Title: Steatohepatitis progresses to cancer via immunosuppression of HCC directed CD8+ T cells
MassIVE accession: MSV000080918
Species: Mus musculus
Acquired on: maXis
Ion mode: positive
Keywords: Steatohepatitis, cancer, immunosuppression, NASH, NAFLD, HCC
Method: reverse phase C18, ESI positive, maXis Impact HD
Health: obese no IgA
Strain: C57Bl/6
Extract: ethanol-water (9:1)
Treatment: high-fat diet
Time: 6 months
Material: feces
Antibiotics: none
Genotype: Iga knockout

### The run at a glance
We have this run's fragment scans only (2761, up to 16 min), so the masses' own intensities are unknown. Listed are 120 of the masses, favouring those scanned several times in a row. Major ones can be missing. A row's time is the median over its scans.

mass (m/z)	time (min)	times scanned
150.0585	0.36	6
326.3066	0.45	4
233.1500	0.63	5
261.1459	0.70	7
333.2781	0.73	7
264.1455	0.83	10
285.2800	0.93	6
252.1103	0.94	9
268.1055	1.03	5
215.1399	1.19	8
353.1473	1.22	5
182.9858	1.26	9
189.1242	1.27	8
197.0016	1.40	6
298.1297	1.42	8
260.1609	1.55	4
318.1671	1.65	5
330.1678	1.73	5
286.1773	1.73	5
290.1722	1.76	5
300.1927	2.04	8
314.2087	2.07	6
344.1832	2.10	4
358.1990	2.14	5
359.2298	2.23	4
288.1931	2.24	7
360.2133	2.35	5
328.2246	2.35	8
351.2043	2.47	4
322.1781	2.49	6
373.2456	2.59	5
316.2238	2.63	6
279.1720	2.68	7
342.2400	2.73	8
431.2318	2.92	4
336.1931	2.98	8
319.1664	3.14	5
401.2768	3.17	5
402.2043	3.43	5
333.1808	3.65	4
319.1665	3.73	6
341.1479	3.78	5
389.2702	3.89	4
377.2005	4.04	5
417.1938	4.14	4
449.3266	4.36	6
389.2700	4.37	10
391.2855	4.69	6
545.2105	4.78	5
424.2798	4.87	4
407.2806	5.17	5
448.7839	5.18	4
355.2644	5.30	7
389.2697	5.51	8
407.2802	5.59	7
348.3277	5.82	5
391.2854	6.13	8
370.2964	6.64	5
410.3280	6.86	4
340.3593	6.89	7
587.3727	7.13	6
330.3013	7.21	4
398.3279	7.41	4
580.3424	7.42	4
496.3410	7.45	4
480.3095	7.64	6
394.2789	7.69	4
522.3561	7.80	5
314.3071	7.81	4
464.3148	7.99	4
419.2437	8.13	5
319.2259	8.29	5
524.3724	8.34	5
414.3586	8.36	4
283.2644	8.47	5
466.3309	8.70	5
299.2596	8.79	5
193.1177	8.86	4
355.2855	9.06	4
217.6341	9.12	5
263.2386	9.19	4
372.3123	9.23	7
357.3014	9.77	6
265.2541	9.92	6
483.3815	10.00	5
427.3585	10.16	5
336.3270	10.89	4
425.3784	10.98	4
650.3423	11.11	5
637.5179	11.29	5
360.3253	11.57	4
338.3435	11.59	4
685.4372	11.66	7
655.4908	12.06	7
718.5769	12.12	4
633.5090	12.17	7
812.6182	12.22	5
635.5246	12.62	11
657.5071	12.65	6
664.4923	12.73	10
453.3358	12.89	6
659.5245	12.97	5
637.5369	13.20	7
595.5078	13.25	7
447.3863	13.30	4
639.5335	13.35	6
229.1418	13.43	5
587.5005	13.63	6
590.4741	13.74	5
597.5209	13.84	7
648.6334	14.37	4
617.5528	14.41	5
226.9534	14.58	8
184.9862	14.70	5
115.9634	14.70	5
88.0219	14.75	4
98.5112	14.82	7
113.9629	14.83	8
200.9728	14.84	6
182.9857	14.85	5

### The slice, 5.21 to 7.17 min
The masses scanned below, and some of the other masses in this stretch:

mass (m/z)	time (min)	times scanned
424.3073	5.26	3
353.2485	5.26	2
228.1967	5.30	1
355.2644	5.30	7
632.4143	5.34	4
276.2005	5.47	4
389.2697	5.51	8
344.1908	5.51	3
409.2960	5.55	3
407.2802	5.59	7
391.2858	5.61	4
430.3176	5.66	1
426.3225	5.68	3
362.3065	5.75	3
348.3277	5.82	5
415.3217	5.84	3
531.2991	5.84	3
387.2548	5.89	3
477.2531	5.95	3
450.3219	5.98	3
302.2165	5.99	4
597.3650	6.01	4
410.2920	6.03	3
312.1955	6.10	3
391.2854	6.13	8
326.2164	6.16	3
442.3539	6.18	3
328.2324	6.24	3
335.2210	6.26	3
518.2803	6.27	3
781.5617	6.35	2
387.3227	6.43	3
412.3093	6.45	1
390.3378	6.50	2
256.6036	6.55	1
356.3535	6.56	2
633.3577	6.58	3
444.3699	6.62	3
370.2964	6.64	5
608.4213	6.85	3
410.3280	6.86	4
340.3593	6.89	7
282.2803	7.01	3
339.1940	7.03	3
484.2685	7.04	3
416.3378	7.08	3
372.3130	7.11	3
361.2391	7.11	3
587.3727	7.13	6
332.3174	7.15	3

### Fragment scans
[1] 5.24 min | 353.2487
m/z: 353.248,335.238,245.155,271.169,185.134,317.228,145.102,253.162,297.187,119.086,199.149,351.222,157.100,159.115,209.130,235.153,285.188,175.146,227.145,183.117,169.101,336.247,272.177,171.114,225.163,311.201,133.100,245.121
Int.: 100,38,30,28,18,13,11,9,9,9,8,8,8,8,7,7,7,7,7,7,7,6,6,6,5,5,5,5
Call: The ion is C24H33O2+. Confidence 1.00.
Fragment ions:
119.086 C9H11+
133.100 C10H13+
145.102 C11H13+
157.100 C12H13+ (loss of C12H20O2)
169.101 C13H13+ (loss of C11H20O2)
183.117 C14H15+ (loss of C10H18O2)
199.149 C15H19+ (loss of C9H14O2)
225.163 C17H21+ (loss of C7H12O2)
245.155 C16H21O2+ (loss of C8H12)
271.169 C18H23O2+ (loss of C6H10)
272.177 C18H24O2+•
297.187 C20H25O2+ (loss of C4H8)
311.201 C21H27O2+ (loss of C3H6)
317.228 C24H29+ (loss of 2 H2O)
335.238 C24H31O+ (loss of H2O)
336.247 C24H32O+•
353.248 precursor

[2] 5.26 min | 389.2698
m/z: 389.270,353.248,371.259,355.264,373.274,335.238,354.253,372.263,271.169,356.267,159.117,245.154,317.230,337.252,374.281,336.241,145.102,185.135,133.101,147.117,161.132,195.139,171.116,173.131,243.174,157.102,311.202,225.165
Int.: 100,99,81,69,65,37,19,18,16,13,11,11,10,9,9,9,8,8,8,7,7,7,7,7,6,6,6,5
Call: The ion is C24H37O4+. Confidence 1.00.
Fragment ions:
133.101 C10H13+
147.117 C11H15+
159.117 C12H15+
161.132 C12H17+
171.116 C13H15+
195.139 C12H19O2+ (loss of C12H18O2)
225.165 C17H21+ (loss of C7H16O4)
243.174 C17H23O+ (loss of C7H14O3)
245.154 C16H21O2+ (loss of C8H16O2)
271.169 C18H23O2+ (loss of C6H14O2)
311.202 C21H27O2+
335.238 C24H31O+ (loss of 3 H2O)
353.248 C24H33O2+ (loss of 2 H2O)
371.259 C24H35O3+ (loss of H2O)
389.270 precursor

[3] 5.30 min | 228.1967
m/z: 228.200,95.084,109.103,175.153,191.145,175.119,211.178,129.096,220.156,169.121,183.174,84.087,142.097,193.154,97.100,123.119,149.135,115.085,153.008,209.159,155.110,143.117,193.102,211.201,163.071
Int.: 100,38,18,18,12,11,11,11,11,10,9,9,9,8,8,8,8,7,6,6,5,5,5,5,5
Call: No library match. No formula scored well. Mass differences fit CH3NO to 183.174. Small ions: 97.100 C7H13+.

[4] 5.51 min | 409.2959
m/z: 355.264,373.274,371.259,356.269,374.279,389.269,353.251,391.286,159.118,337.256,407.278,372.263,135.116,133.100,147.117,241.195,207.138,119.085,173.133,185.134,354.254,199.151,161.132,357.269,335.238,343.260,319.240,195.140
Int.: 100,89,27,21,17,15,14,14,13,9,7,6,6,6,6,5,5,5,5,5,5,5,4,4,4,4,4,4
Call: Level 3: C24H40O5 | [M+H]+ | Muricholic acid or isomer | CC(CCC(=O)O)C1CCC2C3C(O)C(O)C4CC(O)CCC4(C)C3CCC12C Alternative with the same formula: cholic acid (CC(CCC(=O)O)C1CCC2C3C(O)CC4CC(O)CCC4(C)C3CC(O)C12C).
Fragment ions:
147.117 C11H15+
159.118 C12H15+
161.132 C12H17+
173.133 C13H17+
207.138 C13H19O2+
319.240 C24H31+
355.264 C24H35O2+ (loss of 3 H2O)
373.274 C24H37O3+ (loss of 2 H2O)
391.286 C24H39O4+ (loss of H2O)

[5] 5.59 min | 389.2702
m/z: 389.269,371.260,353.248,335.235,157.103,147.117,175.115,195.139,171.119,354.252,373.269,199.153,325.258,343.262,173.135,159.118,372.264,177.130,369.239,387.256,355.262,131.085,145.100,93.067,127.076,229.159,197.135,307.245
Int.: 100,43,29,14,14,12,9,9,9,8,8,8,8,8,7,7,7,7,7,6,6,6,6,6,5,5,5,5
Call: The ion is C24H37O4+. Confidence 0.99. Likely class: Steroids and steroid derivatives.
Fragment ions:
127.076 C7H11O2+
131.085 C10H11+
147.117 C11H15+
159.118 C12H15+
195.139 C12H19O2+ (loss of C12H18O2)
229.159 C16H21O+ (loss of C8H16O3)
335.235 C24H31O+ (loss of 3 H2O)
343.262 C23H35O2+ (loss of CH2O2)
353.248 C24H33O2+ (loss of 2 H2O)
371.260 C24H35O3+ (loss of H2O)
389.269 precursor
Ranked candidates for C24H36O4 [M+H]+:
6% 3,6-Diketocholanic acid, CC(CCC(=O)O)C1CCC2C3CC(=O)C4CC(=O)CCC4(C)C3CCC12C
5% 3beta-Hydroxy-7-oxochol-5-en-24-oic Acid, CC(CCC(=O)O)C1CCC2C3C(=O)C=C4CC(O)CCC4(C)C3CCC12C
89% other

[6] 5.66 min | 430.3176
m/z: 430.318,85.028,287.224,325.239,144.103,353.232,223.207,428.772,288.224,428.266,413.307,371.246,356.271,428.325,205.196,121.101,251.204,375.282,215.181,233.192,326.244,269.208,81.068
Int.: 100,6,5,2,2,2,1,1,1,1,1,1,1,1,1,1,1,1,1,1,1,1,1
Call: [M+H]+ of CAR 16:1;O2, C23H43NO6 (rule-based lipid annotation).
Fragment ions:
85.028 C4H5O2+
121.101 C9H13+
144.103 C7H14NO2+
205.196 C15H25+
287.224 C16H31O4+ (loss of C7H13NO2)
325.239 C19H33O4+ (loss of C4H11NO2)
353.232 C20H33O5+
430.318 precursor

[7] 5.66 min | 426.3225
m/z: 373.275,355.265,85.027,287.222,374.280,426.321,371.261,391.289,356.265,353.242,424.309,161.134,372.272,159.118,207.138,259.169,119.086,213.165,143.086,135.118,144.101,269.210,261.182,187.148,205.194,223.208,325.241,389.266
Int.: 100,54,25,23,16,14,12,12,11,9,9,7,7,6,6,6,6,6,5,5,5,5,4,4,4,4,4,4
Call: Ion C24H44NO5+, likely [M+NH4]+ of C24H40O5; structure open. Confidence 0.91.
Fragment ions:
119.086 C9H11+
143.086 C11H11+
159.118 C12H15+
187.148 C14H19+
205.194 C15H25+
207.138 C13H19O2+
213.165 C16H21+
269.210 C16H29O3+ (loss of C8H15NO2)
287.222 C16H31O4+ (loss of C8H13NO)
355.265 C24H35O2+
372.272 C20H38NO5+ (loss of C4H6)
373.275 C24H37O3+ (loss of 2 H2O + NH3)
426.321 precursor
Ranked candidates for C24H40O5 [M+NH4]+:
10% cholic acid, CC(CCC(=O)O)C1CCC2C3C(O)CC4CC(O)CCC4(C)C3CC(O)C12C
9% 3alpha,11beta,12beta-Trihydroxy-5beta-cholan-24-oic Acid, CC(CCC(=O)O)C1CCC2C3CCC4CC(O)CCC4(C)C3C(O)C(O)C12C
8% 1,3,12-Trihydroxycholan-24-oic acid, CC(CCC(=O)O)C1CCC2C3CCC4CC(O)CC(O)C4(C)C3CC(O)C12C
8% Muricholic acid, CC(CCC(=O)O)C1CCC2C3C(O)C(O)C4CC(O)CCC4(C)C3CCC12C
7% 3a,4b,12a-Trihydroxy-5b-cholanoic acid, CC(CCC(=O)O)C1CCC2C3CCC4C(O)C(O)CCC4(C)C3CC(O)C12C
58% other

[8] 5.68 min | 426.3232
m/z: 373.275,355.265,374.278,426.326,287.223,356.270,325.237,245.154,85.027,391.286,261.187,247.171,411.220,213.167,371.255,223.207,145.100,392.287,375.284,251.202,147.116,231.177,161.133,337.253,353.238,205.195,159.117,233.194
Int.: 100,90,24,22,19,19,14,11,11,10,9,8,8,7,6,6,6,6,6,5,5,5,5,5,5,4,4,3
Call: Formula C24H40O5, ion [M+NH4]+. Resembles cholic acid (CC(CCC(=O)O)C1CCC2C3C(O)CC4CC(O)CCC4(C)C3CC(O)C12C) but not peak for peak; possibly an isomer.
Fragment ions:
145.100 C11H13+
147.116 C11H15+
159.117 C12H15+
161.133 C12H17+
337.253 C24H33O+
355.265 C24H35O2+
373.275 C24H37O3+ (loss of 2 H2O + NH3)
391.286 C24H39O4+ (loss of H2O + NH3)
426.326 precursor

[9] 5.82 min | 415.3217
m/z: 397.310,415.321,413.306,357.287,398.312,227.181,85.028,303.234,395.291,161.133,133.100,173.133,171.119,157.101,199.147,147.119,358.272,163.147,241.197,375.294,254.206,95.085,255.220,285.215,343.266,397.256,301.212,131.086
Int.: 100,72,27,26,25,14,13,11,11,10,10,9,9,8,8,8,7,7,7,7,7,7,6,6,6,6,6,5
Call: The ion is C27H43O3+. Confidence 1.00.
Fragment ions:
85.028 C4H5O2+
95.085 C7H11+
131.086 C10H11+
157.101 C12H13+
161.133 C12H17+
163.147 C12H19+
173.133 C13H17+
241.197 C18H25+ (loss of C9H18O3)
397.310 C27H41O2+ (loss of H2O)
415.321 precursor

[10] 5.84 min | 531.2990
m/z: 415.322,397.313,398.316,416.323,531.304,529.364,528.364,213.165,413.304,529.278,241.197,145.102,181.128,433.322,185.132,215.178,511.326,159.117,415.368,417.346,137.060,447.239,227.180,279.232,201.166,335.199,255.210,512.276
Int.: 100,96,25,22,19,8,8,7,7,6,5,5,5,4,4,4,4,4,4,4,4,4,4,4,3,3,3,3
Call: The ion is C27H47O8S+. Confidence 0.98.
Fragment ions:
213.165 C16H21+
397.313 C24H45O2S+ (loss of C3H2O6)
415.322 C24H47O3S+ (loss of C3O5)
531.304 precursor
Ranked candidates:
19% 5beta-scymnol sulfate, CC(CCC(O)C(CO)COS(=O)(=O)O)C1CCC2C3C(O)CC4CC(O)CCC4(C)C3CC(O)C12C as [M+H-H2O]+
3% CC(CCCC(C)C1CCC2C3C(O)CC4CC(OS(=O)(=O)O)CCC4(C)C3CC(O)C12C)C(=O)O as [M+H]+ (in silico)
78% other

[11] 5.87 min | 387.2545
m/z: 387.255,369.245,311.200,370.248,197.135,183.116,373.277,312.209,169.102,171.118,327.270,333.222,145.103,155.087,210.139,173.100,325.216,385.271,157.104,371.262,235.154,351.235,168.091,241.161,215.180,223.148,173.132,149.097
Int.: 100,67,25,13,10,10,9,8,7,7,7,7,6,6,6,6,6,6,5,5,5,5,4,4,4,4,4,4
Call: The ion is C24H35O4+. Confidence 1.00.
Fragment ions:
169.102 C13H13+
171.118 C13H15+
173.132 C13H17+
183.116 C14H15+
215.180 C16H23+ (loss of C8H12O4)
223.148 C17H19+ (loss of C7H16O4)
311.200 C21H27O2+ (loss of C3H8O2)
312.209 C21H28O2+•
325.216 C22H29O2+ (loss of C2H6O2)
333.222 C24H29O+ (loss of 3 H2O)
369.245 C24H33O3+ (loss of H2O)
387.255 precursor

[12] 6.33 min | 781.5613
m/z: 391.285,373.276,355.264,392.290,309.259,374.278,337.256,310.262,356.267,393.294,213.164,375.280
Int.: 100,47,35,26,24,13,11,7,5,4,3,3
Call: The ion is C48H77O8+. Confidence 1.00.
Fragment ions:
309.259 C23H33+
355.264 C24H35O2+
373.276 C24H37O3+
391.285 C24H39O4+

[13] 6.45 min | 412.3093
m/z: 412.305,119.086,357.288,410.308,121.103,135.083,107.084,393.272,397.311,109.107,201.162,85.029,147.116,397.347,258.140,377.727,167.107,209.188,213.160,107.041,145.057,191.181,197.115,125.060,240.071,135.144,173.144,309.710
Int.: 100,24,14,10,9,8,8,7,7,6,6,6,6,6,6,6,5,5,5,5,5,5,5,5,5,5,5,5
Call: Tentative composition C23H42NO5+. This scan alone may not settle the call.

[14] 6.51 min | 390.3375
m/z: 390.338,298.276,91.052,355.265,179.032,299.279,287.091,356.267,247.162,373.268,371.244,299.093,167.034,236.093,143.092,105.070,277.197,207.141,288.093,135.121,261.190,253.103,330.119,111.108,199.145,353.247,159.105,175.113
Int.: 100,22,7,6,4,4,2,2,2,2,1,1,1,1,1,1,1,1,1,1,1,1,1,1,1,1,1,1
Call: The ion is C25H44NO2+. Confidence 0.94.
Fragment ions:
105.070 C8H9+
298.276 C18H36NO2+ (loss of C7H8)
390.338 precursor
Ranked candidates:
16% benzyl-dimethyl-(2-oxo-2-tetradecoxyethyl)azanium, CCCCCCCCCCCCCCOC(=O)C[N+](C)(C)Cc1ccccc1 as [M]+
14% benzyl-bis(2-hydroxyethyl)-tetradec-13-enylazanium, C=CCCCCCCCCCCCC[N+](CCO)(CCO)Cc1ccccc1 as [M]+
3% CCCCCCCCCCCCC1CCC(OCc2ccccc2)C(CO)N1 as [M+H]+
67% other

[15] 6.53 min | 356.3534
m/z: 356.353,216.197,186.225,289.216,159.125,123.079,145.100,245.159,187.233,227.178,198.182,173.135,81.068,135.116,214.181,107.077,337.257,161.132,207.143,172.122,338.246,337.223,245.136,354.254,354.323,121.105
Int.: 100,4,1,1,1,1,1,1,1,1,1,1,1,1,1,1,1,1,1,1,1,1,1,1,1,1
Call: Tentative composition C22H46NO2+.

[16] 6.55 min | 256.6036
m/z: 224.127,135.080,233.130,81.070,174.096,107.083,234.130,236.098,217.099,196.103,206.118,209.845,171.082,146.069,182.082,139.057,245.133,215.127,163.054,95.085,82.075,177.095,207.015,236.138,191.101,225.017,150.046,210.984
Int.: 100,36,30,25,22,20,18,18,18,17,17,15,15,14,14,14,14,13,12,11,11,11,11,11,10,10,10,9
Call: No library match. No formula scored well.

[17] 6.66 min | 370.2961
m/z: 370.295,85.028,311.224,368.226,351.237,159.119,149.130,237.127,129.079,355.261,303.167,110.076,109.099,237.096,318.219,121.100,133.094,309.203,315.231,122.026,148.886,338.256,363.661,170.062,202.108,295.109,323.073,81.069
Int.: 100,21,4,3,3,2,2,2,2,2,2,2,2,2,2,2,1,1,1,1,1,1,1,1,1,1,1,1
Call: The ion is C21H40NO4+. Confidence 0.95.
Fragment ions:
81.069 C6H9+
85.028 C4H5O2+
121.100 C9H13+
202.108 C9H16NO4+ (loss of C12H24)
370.295 precursor

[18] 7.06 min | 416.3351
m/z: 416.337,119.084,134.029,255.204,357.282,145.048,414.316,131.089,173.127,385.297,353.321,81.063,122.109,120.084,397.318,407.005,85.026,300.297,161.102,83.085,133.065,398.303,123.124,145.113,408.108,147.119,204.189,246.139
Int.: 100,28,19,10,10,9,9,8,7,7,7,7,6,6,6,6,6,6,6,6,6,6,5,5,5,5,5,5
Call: Tentative composition C23H46NO5+. This scan alone may not settle the call.

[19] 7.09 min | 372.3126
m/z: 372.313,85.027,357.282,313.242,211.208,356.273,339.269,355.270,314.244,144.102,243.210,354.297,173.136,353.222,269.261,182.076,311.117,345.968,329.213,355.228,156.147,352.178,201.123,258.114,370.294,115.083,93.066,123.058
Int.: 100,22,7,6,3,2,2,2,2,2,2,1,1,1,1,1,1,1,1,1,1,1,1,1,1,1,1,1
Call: The ion is C21H42NO4+. Confidence 0.99. Likely class: Fatty Acyls.
Fragment ions:
85.027 C4H5O2+
144.102 C7H14NO2+
243.210 C18H27+
372.313 precursor

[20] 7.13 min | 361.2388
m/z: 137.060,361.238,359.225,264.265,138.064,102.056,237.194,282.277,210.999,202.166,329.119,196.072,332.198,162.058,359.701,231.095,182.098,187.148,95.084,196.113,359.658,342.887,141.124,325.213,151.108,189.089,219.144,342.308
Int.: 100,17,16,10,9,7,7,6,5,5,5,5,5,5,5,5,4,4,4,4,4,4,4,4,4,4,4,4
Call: The ion is C22H33O4+. Confidence 0.95.
Fragment ions:
137.060 C8H9O2+
187.148 C14H19+ (loss of C8H14O4)
361.238 precursor

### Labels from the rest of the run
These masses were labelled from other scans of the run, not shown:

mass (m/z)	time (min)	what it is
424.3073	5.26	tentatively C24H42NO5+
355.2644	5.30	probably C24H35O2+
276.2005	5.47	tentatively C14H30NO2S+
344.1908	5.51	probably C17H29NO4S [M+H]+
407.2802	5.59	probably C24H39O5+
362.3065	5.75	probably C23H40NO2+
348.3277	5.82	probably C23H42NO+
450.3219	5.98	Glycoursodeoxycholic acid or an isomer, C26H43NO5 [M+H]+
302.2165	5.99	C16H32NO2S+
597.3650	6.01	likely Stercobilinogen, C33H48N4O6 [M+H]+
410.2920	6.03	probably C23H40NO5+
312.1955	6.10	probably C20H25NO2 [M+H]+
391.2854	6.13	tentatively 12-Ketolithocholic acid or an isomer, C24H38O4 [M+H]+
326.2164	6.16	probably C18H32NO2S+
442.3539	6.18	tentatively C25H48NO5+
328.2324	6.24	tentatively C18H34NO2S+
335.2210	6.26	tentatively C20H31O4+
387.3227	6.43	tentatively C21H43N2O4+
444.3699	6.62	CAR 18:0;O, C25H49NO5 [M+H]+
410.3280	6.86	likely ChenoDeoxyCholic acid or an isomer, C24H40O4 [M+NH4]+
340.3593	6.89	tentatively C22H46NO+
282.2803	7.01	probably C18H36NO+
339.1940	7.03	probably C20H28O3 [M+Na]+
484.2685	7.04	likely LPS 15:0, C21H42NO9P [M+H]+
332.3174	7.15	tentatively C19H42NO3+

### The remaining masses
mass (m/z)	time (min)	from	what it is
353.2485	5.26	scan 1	C24H33O2+
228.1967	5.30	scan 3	not assigned
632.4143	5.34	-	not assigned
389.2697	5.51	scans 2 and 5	C24H37O4+
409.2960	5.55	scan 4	tentatively Muricholic acid or an isomer, C24H40O5 [M+H]+
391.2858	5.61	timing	probably [M+H-H2O]+ of the molecule that gives 409.2960 (tentatively Muricholic acid or an isomer)
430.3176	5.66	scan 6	CAR 16:1;O2, C23H43NO6 [M+H]+
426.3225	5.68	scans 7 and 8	tentatively cholic acid or an isomer, C24H40O5 [M+NH4]+
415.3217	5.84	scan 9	C27H43O3+
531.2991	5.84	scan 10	C27H47O8S+
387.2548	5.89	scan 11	C24H35O4+
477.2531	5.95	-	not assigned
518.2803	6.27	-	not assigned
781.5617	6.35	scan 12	C48H77O8+
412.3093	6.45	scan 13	tentatively C23H42NO5+
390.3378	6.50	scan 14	C25H44NO2+
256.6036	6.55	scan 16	not assigned
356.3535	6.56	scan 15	tentatively C22H46NO2+
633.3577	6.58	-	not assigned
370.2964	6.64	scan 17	C21H40NO4+
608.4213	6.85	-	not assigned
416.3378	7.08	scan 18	tentatively C23H46NO5+
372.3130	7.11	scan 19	C21H42NO4+
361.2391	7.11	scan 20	C22H33O4+
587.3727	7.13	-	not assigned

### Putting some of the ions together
- At 5.55 min, 2 masses probably come from one molecule, tentatively Muricholic acid or an isomer (C24H40O5): 409.2960 [M+H]+ and 391.2858 [M+H-H2O]+.